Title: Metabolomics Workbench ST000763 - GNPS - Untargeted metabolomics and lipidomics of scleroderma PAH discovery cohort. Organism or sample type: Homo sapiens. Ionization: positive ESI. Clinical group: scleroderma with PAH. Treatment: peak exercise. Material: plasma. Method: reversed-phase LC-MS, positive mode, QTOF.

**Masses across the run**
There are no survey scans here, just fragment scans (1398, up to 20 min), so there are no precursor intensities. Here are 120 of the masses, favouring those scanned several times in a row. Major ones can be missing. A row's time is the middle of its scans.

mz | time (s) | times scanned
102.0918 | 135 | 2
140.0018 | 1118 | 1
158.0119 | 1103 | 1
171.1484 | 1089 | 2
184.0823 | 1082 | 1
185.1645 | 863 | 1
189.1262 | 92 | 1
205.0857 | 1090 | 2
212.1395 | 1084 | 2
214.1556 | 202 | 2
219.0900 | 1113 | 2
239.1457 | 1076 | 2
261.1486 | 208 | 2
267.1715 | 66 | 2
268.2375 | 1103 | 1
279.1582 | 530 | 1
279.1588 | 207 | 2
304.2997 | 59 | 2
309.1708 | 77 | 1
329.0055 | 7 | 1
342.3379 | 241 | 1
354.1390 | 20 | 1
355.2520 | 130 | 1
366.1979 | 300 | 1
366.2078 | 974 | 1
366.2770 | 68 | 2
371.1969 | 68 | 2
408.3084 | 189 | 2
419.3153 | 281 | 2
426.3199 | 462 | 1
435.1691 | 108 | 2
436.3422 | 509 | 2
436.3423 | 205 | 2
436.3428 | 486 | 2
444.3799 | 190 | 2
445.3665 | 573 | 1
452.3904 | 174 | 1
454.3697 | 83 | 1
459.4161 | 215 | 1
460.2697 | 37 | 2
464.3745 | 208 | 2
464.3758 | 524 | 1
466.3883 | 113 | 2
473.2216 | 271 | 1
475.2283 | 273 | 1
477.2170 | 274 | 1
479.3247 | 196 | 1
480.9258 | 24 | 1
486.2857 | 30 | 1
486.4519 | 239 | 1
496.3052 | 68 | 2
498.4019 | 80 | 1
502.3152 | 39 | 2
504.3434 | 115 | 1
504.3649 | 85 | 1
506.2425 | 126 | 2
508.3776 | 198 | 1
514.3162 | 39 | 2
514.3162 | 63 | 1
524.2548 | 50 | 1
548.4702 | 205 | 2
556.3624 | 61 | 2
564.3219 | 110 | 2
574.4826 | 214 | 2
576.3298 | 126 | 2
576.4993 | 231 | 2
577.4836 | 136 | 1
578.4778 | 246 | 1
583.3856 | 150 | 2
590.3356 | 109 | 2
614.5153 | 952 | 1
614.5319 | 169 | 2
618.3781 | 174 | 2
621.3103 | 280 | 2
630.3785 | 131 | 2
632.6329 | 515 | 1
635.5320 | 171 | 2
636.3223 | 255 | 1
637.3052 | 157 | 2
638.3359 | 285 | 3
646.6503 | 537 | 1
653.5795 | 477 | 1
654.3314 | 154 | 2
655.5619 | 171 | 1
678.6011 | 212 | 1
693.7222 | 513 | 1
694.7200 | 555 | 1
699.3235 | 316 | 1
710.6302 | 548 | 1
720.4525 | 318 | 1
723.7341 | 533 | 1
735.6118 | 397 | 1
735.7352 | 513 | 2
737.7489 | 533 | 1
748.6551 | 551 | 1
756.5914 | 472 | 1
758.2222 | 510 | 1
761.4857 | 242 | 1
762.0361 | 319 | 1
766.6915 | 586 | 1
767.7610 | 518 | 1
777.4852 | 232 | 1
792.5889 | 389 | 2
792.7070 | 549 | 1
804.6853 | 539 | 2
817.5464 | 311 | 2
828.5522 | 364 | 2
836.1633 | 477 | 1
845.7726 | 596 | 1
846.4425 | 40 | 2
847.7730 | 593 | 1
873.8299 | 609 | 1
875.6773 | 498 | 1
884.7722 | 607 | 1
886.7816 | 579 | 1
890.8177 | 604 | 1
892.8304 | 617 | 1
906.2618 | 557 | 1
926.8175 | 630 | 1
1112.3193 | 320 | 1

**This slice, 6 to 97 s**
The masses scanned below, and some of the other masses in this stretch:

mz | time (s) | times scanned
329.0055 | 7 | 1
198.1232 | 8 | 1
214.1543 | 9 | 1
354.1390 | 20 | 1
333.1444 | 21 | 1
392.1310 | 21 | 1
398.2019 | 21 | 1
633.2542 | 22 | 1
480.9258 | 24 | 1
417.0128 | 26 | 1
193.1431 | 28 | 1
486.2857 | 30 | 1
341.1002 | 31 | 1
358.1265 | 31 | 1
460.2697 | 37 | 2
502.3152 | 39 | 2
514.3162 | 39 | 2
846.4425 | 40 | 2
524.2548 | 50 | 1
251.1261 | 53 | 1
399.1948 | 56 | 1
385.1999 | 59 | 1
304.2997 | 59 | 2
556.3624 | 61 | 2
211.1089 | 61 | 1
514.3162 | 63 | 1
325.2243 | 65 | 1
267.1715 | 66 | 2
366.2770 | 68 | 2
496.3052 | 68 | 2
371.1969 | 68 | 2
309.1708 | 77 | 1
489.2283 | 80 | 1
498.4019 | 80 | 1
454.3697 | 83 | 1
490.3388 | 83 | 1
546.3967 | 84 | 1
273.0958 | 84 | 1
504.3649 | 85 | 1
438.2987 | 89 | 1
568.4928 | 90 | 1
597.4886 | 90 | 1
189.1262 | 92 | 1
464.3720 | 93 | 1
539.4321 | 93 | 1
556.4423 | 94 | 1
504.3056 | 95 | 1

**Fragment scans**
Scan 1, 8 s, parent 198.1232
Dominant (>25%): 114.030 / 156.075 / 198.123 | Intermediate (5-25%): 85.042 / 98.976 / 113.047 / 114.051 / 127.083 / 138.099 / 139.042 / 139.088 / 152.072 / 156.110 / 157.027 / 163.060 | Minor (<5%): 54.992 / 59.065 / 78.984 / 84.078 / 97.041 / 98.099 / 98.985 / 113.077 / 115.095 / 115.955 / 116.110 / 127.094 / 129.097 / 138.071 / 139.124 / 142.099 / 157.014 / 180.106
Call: Mass differences fit C3H6 to 156.075. Tentative composition C9H16N3O2+. This spectrum alone may not be enough to confirm it.

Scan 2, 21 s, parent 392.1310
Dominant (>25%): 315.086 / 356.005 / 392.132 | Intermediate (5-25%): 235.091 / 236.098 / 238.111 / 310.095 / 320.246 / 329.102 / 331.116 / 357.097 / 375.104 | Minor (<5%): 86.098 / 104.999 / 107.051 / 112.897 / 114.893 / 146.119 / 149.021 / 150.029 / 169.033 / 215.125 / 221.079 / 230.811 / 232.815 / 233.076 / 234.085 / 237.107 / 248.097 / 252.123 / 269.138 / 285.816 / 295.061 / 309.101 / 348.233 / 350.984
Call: Mass differences fit NH3 to 375.104. Fragments with one fitting formula: 146.119 C7H16NO2+. No formula scored well. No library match.

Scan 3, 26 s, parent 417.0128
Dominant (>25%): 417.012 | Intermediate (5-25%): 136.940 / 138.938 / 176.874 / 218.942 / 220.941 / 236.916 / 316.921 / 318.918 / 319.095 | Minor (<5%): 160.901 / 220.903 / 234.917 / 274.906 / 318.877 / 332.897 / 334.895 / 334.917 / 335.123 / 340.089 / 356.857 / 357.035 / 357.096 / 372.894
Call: Likely inorganic or metal-containing ion.

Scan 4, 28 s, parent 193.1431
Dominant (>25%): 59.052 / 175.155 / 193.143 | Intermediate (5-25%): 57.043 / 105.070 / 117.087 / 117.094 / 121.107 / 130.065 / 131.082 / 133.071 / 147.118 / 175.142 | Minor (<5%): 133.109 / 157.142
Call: Tentative composition C9H21O4+. Another ion of the same compound would help confirm this.

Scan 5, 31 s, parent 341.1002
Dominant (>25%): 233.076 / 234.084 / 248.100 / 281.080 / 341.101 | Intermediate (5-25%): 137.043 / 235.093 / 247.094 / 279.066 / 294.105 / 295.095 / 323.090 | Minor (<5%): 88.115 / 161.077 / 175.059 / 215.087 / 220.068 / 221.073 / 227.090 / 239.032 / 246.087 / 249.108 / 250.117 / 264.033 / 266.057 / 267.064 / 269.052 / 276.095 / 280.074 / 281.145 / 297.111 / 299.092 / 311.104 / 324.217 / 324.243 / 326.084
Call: Mass differences fit H2O to 323.090, CH2O2 to 295.095, C2H4O2 to 281.080. Peaks explained: 323.090 C20H16FOS+, 295.095 C19H16FS+, 281.080 C18H14FS+, 235.093 C17H12F+, 233.076 C17H10F+. Tentatively sulindac sulfide, CSc1ccc(C=C2C(C)=C(CC(=O)O)c3cc(F)ccc32)cc1 (C20H17FO2S, [M+H]+).
Chance of each structure for C20H17FO2S [M+H]+:
- sulindac sulfide, CSc1ccc(C=C2C(C)=C(CC(=O)O)c3cc(F)ccc32)cc1, p=56%
- none of these, p=44%

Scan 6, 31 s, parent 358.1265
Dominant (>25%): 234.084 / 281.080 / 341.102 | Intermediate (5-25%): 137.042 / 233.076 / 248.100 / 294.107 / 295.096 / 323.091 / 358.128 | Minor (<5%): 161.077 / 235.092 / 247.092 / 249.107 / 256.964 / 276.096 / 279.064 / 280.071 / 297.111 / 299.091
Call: Comes out with scan 5, and together they fit one molecule, C20H17FO2S, as [M+H]+ there and [M+NH4]+ here. So this ion is probably C20H21FNO2S+.

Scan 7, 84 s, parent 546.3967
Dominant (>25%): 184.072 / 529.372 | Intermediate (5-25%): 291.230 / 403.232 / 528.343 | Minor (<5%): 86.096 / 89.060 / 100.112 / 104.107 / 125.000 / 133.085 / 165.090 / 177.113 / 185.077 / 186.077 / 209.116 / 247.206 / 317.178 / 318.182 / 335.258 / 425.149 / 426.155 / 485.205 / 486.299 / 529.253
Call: Mass differences fit NH3 to 529.372. No formula scored well. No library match.

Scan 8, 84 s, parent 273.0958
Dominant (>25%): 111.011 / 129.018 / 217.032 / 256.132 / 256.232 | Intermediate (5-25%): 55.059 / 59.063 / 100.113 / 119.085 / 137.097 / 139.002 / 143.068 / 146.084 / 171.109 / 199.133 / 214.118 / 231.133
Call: Tentative composition C12H17O7+. This scan alone may not settle the call.

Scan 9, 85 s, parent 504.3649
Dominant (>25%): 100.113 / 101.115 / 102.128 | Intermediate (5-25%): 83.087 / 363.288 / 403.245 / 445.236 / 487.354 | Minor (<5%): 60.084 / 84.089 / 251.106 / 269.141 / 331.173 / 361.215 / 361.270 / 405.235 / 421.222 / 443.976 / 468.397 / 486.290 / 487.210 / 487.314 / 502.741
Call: Fragments with one fitting formula: 102.128 C6H16N+, 100.113 C6H14N+. No formula scored well. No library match.

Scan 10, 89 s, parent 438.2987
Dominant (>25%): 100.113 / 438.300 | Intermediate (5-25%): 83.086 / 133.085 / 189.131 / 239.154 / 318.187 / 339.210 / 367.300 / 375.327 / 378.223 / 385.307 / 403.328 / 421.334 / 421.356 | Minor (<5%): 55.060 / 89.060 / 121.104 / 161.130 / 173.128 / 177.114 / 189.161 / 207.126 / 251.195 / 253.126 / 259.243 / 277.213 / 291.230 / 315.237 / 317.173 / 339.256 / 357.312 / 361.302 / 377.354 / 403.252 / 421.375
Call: Tentative composition C21H45NO6P+. This spectrum alone may not be enough to confirm it.

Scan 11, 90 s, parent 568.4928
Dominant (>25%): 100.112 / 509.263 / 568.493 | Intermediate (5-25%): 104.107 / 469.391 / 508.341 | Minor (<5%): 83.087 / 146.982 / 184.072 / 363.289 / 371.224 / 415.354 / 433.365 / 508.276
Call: Fragments with one fitting formula: 104.107 C5H14NO+, 100.112 C6H14N+. No formula scored well. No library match.

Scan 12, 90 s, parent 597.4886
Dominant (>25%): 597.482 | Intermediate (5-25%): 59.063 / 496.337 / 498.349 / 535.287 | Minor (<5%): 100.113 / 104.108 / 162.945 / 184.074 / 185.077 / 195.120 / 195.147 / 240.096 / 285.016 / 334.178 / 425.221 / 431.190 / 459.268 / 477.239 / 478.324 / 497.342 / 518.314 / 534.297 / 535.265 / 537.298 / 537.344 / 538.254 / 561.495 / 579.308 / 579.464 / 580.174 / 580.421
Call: Fragments with one fitting formula: 104.108 C5H14NO+, 100.113 C6H14N+. No formula scored well. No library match.

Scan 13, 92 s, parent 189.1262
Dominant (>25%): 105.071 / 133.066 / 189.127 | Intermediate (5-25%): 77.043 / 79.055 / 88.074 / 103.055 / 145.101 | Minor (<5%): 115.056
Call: Fragments with one fitting formula: 145.101 C11H13+, 79.055 C6H7+. No formula scored well. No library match.

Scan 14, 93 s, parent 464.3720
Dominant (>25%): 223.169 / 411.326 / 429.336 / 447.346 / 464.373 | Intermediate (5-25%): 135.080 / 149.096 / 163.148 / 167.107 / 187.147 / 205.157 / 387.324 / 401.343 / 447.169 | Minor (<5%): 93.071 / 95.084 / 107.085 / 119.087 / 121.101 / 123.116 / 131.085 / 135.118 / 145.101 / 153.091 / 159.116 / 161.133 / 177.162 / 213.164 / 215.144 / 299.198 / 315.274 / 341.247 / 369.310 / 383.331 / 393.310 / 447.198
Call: Mass differences fit NH3 to 447.346, H2O + NH3 to 429.336. Fragments: 447.346 C28H47O4+, 411.326 C28H43O2+, 223.169 C14H23O2+. Ion C28H50NO4+, likely [M+NH4]+ of C28H46O4; structure open.

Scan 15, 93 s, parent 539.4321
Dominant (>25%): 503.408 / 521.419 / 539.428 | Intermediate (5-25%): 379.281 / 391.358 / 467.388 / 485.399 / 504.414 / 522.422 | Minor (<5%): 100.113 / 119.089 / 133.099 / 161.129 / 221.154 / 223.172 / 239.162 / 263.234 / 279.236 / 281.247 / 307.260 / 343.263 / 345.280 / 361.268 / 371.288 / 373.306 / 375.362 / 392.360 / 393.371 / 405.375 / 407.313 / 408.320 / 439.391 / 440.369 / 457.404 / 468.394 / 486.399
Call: Ion C32H59O6+, likely [M+H]+ of C32H58O6; structure open.
Chance of each structure for C32H58O6 [M+H]+:
- 13,20-dioxodotriacontanedioic acid, O=C(O)CCCCCCCCCCCC(=O)CCCCCCC(=O)CCCCCCCCCCCC(=O)O, p=11%
- none of these, p=89%

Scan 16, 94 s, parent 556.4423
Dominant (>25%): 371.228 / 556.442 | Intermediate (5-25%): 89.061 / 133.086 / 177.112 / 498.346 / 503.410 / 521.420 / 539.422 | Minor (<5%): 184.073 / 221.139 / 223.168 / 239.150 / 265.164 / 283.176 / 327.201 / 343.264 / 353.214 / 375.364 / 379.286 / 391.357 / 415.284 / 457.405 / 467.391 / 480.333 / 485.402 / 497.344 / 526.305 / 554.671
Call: [M+NH4]+ of C28H58O9; a weak lead is Octaethylene glycol monododecyl ether, CCCCCCCCCCCCOCCOCCOCCOCCOCCOCCOCCOCCO or something close to it.

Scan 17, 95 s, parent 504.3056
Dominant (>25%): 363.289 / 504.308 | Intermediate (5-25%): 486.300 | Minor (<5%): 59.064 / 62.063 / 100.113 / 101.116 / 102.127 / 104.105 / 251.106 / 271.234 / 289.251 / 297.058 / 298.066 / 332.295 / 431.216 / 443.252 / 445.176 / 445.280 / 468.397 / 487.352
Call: Mass differences fit C2H8NO4P to 363.289. Tentatively the lipid LPE 20:3 (C25H46NO7P, [M+H]+). This scan alone may not settle the call.

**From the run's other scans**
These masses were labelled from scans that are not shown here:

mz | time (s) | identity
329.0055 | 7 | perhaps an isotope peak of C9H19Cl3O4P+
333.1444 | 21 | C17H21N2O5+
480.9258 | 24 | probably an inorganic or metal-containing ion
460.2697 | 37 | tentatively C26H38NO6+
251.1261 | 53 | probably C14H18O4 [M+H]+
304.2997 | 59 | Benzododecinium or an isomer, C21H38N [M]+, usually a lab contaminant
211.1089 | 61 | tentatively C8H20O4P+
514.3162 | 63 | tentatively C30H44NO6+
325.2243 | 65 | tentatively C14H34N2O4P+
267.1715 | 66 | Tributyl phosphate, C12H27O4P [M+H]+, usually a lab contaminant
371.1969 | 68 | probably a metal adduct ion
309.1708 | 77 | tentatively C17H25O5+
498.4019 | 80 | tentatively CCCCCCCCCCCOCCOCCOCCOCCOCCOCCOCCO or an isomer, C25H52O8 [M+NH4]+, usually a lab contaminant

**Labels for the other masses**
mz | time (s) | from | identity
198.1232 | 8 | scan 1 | tentatively C9H16N3O2+
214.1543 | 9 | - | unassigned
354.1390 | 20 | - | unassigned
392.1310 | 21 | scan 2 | unassigned
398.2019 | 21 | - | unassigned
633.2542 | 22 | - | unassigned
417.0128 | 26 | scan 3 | probably an inorganic or metal-containing ion
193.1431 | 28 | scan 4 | tentatively C9H21O4+
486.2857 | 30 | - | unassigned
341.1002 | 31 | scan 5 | tentatively sulindac sulfide, C20H17FO2S [M+H]+
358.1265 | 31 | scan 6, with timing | probably [M+NH4]+ of the molecule that gives 341.1002 (tentatively sulindac sulfide)
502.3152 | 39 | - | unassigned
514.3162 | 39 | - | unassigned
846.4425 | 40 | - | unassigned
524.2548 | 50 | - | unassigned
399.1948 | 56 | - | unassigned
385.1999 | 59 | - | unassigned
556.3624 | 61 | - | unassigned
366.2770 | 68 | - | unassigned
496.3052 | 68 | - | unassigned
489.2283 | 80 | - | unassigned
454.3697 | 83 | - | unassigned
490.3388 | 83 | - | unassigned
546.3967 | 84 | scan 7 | unassigned
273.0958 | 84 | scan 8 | tentatively C12H17O7+
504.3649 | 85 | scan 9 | unassigned
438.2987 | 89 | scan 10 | tentatively C21H45NO6P+
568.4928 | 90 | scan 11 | unassigned
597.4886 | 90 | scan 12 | unassigned
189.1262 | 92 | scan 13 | unassigned
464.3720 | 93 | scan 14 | probably C28H46O4 [M+NH4]+
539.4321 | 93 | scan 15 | probably C32H58O6 [M+H]+
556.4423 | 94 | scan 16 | tentatively Octaethylene glycol monododecyl ether or an isomer, C28H58O9 [M+NH4]+, usually a lab contaminant
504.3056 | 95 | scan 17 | tentatively LPE 20:3, C25H46NO7P [M+H]+

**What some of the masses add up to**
- At 31 s, 2 masses probably come from one molecule, tentatively sulindac sulfide (C20H17FO2S): 341.1002 [M+H]+ and 358.1265 [M+NH4]+.